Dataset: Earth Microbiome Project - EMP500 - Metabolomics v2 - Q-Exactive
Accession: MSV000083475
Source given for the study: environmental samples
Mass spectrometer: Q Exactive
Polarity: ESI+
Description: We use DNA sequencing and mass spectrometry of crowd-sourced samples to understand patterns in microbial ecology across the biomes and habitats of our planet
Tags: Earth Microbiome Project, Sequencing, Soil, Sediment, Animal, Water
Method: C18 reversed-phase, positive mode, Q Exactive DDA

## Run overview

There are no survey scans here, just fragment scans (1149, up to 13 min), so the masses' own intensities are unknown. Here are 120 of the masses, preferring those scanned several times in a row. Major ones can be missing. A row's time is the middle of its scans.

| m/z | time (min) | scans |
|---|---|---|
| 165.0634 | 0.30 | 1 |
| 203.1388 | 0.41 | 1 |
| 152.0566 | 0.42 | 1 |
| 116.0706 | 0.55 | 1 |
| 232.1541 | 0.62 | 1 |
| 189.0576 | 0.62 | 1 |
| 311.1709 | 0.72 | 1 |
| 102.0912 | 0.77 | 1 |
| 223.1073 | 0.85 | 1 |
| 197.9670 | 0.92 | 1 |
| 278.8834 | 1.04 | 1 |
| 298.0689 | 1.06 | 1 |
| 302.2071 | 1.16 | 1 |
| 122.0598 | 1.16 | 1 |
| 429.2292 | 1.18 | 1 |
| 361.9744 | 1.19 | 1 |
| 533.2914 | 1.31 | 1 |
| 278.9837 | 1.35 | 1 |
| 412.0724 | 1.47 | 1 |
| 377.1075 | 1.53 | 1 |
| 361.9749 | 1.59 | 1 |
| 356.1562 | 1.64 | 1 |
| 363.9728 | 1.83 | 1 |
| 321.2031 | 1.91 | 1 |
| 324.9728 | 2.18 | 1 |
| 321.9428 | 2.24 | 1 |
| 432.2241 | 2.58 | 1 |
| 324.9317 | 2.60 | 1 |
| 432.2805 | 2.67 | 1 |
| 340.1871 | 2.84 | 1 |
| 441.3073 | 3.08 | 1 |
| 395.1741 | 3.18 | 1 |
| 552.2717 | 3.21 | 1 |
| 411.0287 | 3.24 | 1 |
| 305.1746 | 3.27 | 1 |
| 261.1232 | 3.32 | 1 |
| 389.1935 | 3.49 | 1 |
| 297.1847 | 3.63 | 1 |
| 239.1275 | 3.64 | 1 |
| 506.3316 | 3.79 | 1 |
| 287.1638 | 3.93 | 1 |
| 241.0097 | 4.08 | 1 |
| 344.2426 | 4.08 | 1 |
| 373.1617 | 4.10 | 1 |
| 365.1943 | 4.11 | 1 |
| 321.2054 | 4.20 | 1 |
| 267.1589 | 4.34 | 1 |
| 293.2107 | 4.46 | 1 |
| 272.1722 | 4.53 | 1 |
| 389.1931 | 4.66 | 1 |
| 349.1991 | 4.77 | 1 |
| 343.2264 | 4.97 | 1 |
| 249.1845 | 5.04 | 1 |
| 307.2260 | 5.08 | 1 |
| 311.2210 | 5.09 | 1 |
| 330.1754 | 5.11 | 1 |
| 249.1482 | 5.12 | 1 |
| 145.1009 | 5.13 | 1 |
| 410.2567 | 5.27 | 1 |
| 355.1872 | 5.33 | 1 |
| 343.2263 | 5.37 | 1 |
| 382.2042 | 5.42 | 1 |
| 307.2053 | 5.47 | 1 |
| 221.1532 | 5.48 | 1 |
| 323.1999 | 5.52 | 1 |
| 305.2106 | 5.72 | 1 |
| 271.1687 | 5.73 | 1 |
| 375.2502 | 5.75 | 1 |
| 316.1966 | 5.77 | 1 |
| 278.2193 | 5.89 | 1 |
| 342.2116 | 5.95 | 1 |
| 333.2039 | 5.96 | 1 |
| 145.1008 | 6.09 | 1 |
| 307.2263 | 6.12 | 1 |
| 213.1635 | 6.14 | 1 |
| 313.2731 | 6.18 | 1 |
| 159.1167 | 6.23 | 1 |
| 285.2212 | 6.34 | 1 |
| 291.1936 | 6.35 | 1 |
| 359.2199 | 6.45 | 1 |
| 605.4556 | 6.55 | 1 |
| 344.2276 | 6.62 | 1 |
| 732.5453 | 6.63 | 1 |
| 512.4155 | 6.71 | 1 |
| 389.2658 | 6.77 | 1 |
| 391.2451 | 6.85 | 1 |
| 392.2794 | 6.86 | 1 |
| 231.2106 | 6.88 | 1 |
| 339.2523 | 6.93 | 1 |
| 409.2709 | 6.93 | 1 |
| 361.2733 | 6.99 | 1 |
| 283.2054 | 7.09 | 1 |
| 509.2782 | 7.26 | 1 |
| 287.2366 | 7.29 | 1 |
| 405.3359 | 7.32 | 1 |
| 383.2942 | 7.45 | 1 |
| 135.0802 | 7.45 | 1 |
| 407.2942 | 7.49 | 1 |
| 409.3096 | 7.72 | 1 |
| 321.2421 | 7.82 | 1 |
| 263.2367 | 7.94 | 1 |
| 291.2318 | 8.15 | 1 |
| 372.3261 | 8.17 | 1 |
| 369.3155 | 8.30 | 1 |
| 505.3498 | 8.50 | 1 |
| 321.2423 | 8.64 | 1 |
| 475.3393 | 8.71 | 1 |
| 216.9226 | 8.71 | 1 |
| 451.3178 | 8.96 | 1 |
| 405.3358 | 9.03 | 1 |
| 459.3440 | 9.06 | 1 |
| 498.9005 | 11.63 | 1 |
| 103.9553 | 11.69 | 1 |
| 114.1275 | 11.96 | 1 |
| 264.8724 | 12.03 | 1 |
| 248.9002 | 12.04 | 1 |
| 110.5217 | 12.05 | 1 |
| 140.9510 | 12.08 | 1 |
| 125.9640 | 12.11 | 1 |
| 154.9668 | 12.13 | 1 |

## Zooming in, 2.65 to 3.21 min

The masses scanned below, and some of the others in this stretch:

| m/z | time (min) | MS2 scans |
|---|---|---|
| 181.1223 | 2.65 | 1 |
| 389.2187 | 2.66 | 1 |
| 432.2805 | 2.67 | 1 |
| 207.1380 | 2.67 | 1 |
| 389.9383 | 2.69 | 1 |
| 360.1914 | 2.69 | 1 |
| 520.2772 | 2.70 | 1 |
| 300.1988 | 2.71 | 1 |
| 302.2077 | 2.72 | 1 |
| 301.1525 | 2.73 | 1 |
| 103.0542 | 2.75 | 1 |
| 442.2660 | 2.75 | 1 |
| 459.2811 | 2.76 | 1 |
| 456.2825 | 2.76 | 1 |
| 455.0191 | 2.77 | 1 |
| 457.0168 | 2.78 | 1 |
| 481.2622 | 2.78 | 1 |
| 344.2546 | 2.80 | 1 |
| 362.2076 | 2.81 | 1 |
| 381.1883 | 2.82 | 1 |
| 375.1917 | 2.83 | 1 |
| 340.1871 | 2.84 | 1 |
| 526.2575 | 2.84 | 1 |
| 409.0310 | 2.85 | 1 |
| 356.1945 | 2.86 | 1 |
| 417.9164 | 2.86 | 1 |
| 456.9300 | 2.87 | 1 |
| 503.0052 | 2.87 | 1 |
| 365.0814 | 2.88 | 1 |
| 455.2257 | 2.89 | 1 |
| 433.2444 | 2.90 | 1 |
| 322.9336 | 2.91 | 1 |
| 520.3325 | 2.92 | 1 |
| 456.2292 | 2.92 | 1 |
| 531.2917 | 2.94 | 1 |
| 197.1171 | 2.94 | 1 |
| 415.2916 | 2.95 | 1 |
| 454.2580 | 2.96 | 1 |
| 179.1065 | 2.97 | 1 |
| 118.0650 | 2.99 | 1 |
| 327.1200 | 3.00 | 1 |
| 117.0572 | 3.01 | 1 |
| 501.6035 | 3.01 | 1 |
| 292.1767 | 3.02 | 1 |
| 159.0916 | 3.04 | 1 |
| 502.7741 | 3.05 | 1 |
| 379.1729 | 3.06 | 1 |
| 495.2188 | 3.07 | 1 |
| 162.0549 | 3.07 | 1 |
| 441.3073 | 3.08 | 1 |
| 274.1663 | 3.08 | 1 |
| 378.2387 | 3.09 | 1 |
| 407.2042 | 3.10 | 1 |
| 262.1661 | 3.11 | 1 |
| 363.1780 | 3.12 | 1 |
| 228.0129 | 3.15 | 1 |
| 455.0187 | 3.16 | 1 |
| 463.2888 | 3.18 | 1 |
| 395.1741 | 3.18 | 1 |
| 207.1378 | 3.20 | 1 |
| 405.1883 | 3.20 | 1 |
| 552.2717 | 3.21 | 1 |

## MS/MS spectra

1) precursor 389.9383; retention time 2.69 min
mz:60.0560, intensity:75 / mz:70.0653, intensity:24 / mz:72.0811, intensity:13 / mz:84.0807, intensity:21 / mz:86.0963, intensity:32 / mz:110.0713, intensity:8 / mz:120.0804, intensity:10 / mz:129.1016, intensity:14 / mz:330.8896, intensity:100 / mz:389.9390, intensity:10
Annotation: Small ions: 129.1016 C6H13N2O+, 86.0963 C5H12N+, 84.0807 C5H10N+, 72.0811 C4H10N+, 70.0653 C4H8N+. No confident formula. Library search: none.

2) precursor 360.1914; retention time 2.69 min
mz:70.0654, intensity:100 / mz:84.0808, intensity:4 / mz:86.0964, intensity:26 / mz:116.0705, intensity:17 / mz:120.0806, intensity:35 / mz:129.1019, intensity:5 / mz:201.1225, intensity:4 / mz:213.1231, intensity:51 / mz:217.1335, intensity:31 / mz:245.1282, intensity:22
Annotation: [M+H]+ of C19H25N3O4; probably Phe-Pro-Pro, NC(Cc1ccccc1)C(=O)N1CCCC1C(=O)N1CCCC1C(=O)O or a near isomer. Class: Polypeptides.

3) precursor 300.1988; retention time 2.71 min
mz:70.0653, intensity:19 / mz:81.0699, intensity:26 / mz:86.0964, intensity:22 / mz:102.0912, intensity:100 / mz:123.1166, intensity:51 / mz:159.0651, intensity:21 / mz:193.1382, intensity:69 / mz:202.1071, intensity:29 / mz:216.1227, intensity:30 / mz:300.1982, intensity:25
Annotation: Small ions: 123.1166 C9H15+, 102.0912 C5H12NO+, 86.0964 C5H12N+, 81.0699 C6H9+, 70.0653 C4H8N+. No confident formula. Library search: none.

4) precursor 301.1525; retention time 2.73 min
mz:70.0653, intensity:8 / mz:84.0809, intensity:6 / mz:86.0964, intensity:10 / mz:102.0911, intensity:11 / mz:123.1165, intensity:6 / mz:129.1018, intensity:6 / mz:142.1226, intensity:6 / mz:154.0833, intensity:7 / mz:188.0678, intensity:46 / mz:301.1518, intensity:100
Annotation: C15H22N2NaO3+; most likely C15H22N2O3 as [M+Na]+. No structure assigned.

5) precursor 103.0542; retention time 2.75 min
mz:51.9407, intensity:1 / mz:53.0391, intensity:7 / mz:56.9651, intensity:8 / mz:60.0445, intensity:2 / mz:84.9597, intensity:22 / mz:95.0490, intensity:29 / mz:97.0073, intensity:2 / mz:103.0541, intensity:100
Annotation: The ion is C8H7+. Possibly formed in the source.

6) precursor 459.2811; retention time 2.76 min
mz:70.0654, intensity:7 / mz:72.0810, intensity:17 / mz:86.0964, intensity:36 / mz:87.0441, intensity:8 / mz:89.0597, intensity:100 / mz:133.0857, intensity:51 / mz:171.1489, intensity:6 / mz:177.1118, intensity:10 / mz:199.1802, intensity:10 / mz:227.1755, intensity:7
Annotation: Small ions: 133.0857 C6H13O3+, 89.0597 C4H9O2+, 87.0441 C4H7O2+, 86.0964 C5H12N+, 72.0810 C4H10N+. Candidate ion formulas, none certain: C21H39N4O7+, score 0.23. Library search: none.

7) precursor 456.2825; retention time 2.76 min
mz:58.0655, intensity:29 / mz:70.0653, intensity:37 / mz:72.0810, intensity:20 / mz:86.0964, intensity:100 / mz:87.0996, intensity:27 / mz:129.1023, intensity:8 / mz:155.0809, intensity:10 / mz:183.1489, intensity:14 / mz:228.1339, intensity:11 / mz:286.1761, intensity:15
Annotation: C21H38N5O6+; most likely C21H37N5O6 as [M+H]+. No structure assigned.

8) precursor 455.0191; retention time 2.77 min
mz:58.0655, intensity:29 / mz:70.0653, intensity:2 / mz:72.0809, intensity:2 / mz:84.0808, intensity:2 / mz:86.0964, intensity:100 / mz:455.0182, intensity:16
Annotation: Small ions: 86.0964 C5H12N+, 58.0655 C3H8N+. No confident formula. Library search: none.

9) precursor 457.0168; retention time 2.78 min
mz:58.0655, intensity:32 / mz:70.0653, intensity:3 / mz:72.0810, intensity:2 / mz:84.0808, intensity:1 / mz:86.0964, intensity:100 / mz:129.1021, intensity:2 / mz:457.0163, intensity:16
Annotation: Small ions: 86.0964 C5H12N+, 58.0655 C3H8N+. No confident formula. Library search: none.

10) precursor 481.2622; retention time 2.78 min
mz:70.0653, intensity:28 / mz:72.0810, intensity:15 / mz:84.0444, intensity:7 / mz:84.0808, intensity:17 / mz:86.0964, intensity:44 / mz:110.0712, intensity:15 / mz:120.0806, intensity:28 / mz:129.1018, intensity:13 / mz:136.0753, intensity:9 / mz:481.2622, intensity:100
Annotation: Small ions: 120.0806 C8H10N+, 110.0712 C5H8N3+, 86.0964 C5H12N+, 84.0808 C5H10N+, 70.0653 C4H8N+. No confident formula. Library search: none.

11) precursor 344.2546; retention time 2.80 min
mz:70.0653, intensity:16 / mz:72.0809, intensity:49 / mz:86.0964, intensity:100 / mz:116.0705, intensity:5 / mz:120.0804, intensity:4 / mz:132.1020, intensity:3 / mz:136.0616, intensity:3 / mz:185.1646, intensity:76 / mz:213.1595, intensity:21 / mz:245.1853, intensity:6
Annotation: C17H34N3O4+; most likely C17H33N3O4 as [M+H]+. No structure assigned.
Structure candidates for C17H33N3O4 [M+H]+, most likely first: 0.06 Val-Ile-Ile, CCC(C)C(NC(=O)C(NC(=O)C(N)C(C)C)C(C)CC)C(=O)O; 0.04 Val-Ile-Leu, CCC(C)C(NC(=O)C(N)C(C)C)C(=O)NC(CC(C)C)C(=O)O; 0.03 Val-Leu-Ile, CCC(C)C(NC(=O)C(CC(C)C)NC(=O)C(N)C(C)C)C(=O)O; 0.87 something else

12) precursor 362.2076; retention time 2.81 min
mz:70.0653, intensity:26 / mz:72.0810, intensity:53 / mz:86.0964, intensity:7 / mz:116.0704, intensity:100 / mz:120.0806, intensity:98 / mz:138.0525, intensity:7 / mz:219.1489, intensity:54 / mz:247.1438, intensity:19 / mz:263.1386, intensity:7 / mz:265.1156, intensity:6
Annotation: Tentatively Phe-Val-Pro, CC(C)C(NC(=O)C(N)Cc1ccccc1)C(=O)N1CCCC1C(=O)O or a related isomer (C19H27N3O4, [M+H]+).
Structure candidates for C19H27N3O4 [M+H]+, most likely first: 0.09 Phe-Val-Pro, CC(C)C(NC(=O)C(N)Cc1ccccc1)C(=O)N1CCCC1C(=O)O; 0.07 Val-Phe-Pro, CC(C)C(N)C(=O)NC(Cc1ccccc1)C(=O)N1CCCC1C(=O)O; 0.84 something else

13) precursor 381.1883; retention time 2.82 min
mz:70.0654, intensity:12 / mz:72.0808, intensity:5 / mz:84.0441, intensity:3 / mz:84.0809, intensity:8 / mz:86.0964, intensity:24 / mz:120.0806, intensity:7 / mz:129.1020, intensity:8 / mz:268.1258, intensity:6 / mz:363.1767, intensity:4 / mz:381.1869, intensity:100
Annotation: Mass differences fit H2O to 363.1767. Small ions: 129.1020 C6H13N2O+, 120.0806 C8H10N+, 86.0964 C5H12N+, 84.0809 C5H10N+, 70.0654 C4H8N+. Candidate ion formulas, none certain: C16H25N6O5+, score 0.15. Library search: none.

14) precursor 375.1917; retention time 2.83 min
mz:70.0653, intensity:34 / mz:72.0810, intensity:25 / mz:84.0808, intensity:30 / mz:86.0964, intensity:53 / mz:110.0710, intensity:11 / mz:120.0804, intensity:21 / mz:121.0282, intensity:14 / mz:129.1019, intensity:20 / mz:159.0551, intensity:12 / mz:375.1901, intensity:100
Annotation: Small ions: 120.0804 C8H10N+, 86.0964 C5H12N+, 84.0808 C5H10N+, 72.0810 C4H10N+, 70.0653 C4H8N+. Candidate ion formulas, none certain: C20H27N2O5+, score 0.18. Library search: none.

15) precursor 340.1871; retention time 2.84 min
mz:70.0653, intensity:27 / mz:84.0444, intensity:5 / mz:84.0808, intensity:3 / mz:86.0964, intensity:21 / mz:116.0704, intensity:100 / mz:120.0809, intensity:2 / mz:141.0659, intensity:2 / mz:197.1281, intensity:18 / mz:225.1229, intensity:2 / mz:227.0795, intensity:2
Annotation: Tentatively CCC(C)C(NC(=O)C1CCC(=O)N1)C(=O)N1CCCC1C(=O)O or a related isomer (C16H25N3O5, [M+H]+).

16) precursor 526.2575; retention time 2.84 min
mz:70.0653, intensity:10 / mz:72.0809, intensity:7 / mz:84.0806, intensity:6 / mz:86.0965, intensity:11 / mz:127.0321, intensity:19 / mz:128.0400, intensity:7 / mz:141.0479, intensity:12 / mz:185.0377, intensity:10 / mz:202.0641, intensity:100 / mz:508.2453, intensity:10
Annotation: Small ions: 86.0965 C5H12N+, 84.0806 C5H10N+, 72.0809 C4H10N+, 70.0653 C4H8N+. Candidate ion formulas, none certain: C25H40N3O7S+, score 0.69. If right, neutral C25H39N3O7S, [M+H]+. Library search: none.

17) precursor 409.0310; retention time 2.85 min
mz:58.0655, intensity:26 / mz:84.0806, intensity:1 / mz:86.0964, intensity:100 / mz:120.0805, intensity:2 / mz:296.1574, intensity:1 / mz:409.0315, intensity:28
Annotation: Small ions: 86.0964 C5H12N+, 58.0655 C3H8N+. Candidate ion formulas, none certain: C20H13N2O4S2+, score 0.15. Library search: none.

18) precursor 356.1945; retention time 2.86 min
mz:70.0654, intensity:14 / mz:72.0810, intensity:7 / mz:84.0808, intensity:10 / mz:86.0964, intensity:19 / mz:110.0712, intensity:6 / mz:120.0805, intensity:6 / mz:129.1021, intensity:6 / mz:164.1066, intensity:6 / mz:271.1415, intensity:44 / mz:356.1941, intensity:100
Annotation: C18H27N3NaO3+; most likely C18H27N3O3 as [M+Na]+. No structure assigned. This ion alone may not settle the call.

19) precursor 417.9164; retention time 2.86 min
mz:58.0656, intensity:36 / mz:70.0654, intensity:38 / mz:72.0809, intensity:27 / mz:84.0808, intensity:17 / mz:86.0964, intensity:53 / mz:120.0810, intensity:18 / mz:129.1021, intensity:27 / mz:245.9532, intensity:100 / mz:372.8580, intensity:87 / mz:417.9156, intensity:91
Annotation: Mass differences fit C2H7N to 372.8580. Small ions: 129.1021 C6H13N2O+, 86.0964 C5H12N+, 72.0809 C4H10N+, 70.0654 C4H8N+, 58.0656 C3H8N+. No confident formula. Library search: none.

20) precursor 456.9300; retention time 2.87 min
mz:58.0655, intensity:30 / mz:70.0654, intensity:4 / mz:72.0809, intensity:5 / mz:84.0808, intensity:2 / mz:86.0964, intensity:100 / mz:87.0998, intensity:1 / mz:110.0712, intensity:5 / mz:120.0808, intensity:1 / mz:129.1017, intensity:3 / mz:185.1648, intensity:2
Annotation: Small ions: 86.0964 C5H12N+, 72.0809 C4H10N+, 58.0655 C3H8N+. No confident formula. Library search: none.

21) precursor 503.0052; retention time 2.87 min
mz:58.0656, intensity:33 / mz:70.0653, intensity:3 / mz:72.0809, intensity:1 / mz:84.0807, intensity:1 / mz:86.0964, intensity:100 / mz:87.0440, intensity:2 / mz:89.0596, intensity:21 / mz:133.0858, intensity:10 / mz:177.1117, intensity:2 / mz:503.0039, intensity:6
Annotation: Small ions: 133.0858 C6H13O3+, 89.0596 C4H9O2+, 86.0964 C5H12N+, 58.0656 C3H8N+. Candidate ion formulas, none certain: C19H17BrN2NaO8+, score 0.35; C17H15N2O12S2+, score 0.25. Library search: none.

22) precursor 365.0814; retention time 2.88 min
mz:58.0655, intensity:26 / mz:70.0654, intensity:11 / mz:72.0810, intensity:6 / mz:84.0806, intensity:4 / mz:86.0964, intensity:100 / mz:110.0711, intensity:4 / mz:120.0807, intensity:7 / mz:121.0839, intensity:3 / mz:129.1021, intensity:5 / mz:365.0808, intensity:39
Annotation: Small ions: 120.0807 C8H10N+, 86.0964 C5H12N+, 72.0810 C4H10N+, 70.0654 C4H8N+, 58.0655 C3H8N+. Candidate ion formulas, none certain: C12H17N2O11+, score 0.10. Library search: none.

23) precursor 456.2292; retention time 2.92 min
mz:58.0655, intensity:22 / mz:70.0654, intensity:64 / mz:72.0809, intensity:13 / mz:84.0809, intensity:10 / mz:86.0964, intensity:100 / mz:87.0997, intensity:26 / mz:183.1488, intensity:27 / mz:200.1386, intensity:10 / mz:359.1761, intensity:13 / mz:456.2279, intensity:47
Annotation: Small ions: 86.0964 C5H12N+, 84.0809 C5H10N+, 72.0809 C4H10N+, 70.0654 C4H8N+, 58.0655 C3H8N+. Candidate ion formulas, none certain: C25H31FN3O4+, score 0.13. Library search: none.

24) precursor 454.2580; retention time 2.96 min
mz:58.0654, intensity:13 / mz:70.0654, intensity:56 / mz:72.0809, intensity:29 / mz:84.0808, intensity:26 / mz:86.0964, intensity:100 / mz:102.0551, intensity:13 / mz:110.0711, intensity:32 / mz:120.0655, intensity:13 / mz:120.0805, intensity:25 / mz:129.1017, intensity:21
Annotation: Small ions: 110.0711 C5H8N3+, 86.0964 C5H12N+, 84.0808 C5H10N+, 72.0809 C4H10N+, 70.0654 C4H8N+. No confident formula. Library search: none.

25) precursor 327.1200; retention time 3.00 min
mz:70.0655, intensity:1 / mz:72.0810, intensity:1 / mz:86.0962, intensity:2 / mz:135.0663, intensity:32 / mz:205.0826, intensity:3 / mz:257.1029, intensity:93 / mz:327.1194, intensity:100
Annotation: Small ions: 135.0663 C6H7N4+. Candidate ion formulas, none certain: C15H15N6O3+, score 0.33. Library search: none.

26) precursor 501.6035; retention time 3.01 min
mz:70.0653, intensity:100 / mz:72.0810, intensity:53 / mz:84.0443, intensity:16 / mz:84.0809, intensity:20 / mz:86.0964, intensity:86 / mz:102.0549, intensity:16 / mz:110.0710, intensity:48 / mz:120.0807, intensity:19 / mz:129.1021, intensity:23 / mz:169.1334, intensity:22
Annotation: Small ions: 129.1021 C6H13N2O+, 110.0710 C5H8N3+, 86.0964 C5H12N+, 72.0810 C4H10N+, 70.0653 C4H8N+. No confident formula. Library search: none.

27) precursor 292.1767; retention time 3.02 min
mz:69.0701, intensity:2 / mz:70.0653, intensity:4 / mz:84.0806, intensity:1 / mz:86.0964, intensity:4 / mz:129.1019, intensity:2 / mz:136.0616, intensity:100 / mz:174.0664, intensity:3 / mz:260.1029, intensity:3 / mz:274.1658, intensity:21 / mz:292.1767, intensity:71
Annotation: Mass differences fit H2O to 274.1658. C14H22N5O2+; most likely C14H21N5O2 as [M+H]+. No structure assigned. A better scan would help confirm this.

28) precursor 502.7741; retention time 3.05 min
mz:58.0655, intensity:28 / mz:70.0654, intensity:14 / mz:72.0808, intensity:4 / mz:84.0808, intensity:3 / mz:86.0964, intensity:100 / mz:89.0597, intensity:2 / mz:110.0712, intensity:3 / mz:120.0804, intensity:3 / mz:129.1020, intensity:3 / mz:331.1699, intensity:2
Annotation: Small ions: 86.0964 C5H12N+, 70.0654 C4H8N+, 58.0655 C3H8N+. No confident formula. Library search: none.

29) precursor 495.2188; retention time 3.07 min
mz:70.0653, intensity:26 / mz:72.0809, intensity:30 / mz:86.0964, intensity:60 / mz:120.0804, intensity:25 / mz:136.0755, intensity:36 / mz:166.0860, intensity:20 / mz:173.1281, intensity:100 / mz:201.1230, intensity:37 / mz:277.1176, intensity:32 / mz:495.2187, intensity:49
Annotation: Small ions: 173.1281 C8H17N2O2+, 136.0755 C8H10NO+, 86.0964 C5H12N+, 72.0809 C4H10N+, 70.0653 C4H8N+. Candidate ion formulas, none certain: C21H31N6O8+, score 0.09. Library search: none.

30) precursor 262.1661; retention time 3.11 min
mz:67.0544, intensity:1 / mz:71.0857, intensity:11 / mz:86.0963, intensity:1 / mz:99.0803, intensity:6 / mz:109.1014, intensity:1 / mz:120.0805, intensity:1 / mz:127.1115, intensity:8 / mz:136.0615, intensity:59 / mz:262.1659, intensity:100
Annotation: C13H20N5O+; most likely C13H19N5O as [M+H]+. No structure assigned.
Structure candidates for C13H19N5O [M+H]+, most likely first: 0.17 CCCCCC(=O)CCn1cnc2c(N)ncnc21 (in silico); 0.83 something else

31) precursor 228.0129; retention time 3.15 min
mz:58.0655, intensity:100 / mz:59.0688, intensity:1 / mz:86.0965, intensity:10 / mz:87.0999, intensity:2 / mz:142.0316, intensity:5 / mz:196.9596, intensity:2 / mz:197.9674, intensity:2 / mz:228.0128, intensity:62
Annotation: No confident formula. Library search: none.

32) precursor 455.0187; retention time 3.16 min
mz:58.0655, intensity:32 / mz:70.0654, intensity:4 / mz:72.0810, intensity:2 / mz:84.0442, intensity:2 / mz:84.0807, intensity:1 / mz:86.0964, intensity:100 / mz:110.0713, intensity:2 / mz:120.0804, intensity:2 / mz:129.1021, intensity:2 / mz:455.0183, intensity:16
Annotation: Small ions: 86.0964 C5H12N+, 58.0655 C3H8N+. No confident formula. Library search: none.

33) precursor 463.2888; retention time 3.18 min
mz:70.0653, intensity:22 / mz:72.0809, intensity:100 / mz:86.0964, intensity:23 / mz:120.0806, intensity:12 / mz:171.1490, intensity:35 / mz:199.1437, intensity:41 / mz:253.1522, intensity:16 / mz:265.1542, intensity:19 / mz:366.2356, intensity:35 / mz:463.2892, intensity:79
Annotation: C24H39N4O5+; most likely C24H38N4O5 as [M+H]+. No structure assigned. Class: Polypeptides.
Structure candidates for C24H38N4O5 [M+H]+, most likely first: 0.13 CC(C)C(N)C(=O)NC(C(=O)NC(C(=O)NC(Cc1ccccc1)C(=O)O)C(C)C)C(C)C (in silico); 0.87 something else

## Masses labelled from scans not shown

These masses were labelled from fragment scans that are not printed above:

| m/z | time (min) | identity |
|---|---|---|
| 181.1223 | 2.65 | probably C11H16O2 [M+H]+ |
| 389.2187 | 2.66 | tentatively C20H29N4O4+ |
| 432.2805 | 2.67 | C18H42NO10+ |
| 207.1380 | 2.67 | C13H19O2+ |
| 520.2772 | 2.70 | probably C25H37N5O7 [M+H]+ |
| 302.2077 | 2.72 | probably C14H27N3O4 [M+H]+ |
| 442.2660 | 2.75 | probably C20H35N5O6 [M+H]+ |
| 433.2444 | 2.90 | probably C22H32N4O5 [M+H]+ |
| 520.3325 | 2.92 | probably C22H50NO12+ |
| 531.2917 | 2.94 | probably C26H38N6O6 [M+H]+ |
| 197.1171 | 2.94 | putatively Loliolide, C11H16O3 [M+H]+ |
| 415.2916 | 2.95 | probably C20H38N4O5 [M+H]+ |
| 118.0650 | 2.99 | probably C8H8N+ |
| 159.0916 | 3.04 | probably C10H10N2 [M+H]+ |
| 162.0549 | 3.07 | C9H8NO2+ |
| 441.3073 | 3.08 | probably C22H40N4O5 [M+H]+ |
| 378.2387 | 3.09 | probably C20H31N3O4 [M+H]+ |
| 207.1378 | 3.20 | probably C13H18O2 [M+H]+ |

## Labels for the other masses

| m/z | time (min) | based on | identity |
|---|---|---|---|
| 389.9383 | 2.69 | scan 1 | unknown |
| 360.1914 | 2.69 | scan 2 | likely Phe-Pro-Pro or an isomer, C19H25N3O4 [M+H]+ |
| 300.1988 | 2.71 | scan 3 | unknown |
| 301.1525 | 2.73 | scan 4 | probably C15H22N2O3 [M+Na]+ |
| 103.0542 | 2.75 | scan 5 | probably C8H7+ |
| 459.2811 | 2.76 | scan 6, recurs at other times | unknown (perhaps background, or a peak's tail) |
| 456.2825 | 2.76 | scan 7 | probably C21H37N5O6 [M+H]+ |
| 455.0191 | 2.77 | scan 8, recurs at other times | unknown (perhaps background, or a peak's tail) |
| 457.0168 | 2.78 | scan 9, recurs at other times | unknown (perhaps background, or a peak's tail) |
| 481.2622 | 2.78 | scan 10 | unknown |
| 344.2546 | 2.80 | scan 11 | probably C17H33N3O4 [M+H]+ |
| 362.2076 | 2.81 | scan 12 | tentatively Phe-Val-Pro or an isomer, C19H27N3O4 [M+H]+ |
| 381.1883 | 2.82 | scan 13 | unknown |
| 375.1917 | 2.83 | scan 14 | unknown |
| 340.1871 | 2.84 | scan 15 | tentatively CCC(C)C(NC(=O)C1CCC(=O)N1)C(=O)N1CCCC1C(=O)O or an isomer, C16H25N3O5 [M+H]+ |
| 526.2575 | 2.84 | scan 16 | unknown |
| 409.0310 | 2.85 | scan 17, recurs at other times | unknown (perhaps background, or a peak's tail) |
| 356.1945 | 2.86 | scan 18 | probably C18H27N3O3 [M+Na]+ |
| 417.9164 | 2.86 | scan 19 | unknown |
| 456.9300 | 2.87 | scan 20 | unknown |
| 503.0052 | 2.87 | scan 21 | unknown |
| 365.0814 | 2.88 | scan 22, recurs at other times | unknown (perhaps background, or a peak's tail) |
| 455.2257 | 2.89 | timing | probably [M+Na]+ of the molecule that gives 433.2444 (C22H32N4O5) |
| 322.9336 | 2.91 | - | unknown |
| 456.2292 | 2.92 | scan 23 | unknown |
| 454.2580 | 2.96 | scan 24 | unknown |
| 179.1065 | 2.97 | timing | probably [M+H-H2O]+ of the molecule that gives 197.1171 (putatively Loliolide) |
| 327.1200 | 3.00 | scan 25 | unknown |
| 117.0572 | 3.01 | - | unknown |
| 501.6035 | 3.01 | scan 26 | unknown |
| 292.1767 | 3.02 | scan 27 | probably C14H21N5O2 [M+H]+ |
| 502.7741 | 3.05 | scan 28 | unknown |
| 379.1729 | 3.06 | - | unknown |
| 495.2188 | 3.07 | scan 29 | unknown |
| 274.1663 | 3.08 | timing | probably [M+H-H2O]+ of the molecule that gives 292.1767 (C14H21N5O2) |
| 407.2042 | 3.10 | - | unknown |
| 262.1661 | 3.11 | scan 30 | probably C13H19N5O [M+H]+ |
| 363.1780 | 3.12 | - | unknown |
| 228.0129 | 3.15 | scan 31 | unknown |
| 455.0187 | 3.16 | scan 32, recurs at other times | unknown (perhaps background, or a peak's tail) |
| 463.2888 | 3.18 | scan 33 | probably C24H38N4O5 [M+H]+ |
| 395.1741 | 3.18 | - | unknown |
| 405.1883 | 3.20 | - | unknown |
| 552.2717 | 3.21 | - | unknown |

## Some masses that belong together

- At 2.90 min, 2 masses probably come from one molecule, C22H32N4O5: 433.2444 [M+H]+ and 455.2257 [M+Na]+.
- At 2.94 min, 2 masses probably come from one molecule, putatively Loliolide (C11H16O3): 197.1171 [M+H]+ and 179.1065 [M+H-H2O]+.
- At 3.02 min, 2 masses probably come from one molecule, C14H21N5O2: 292.1767 [M+H]+ and 274.1663 [M+H-H2O]+.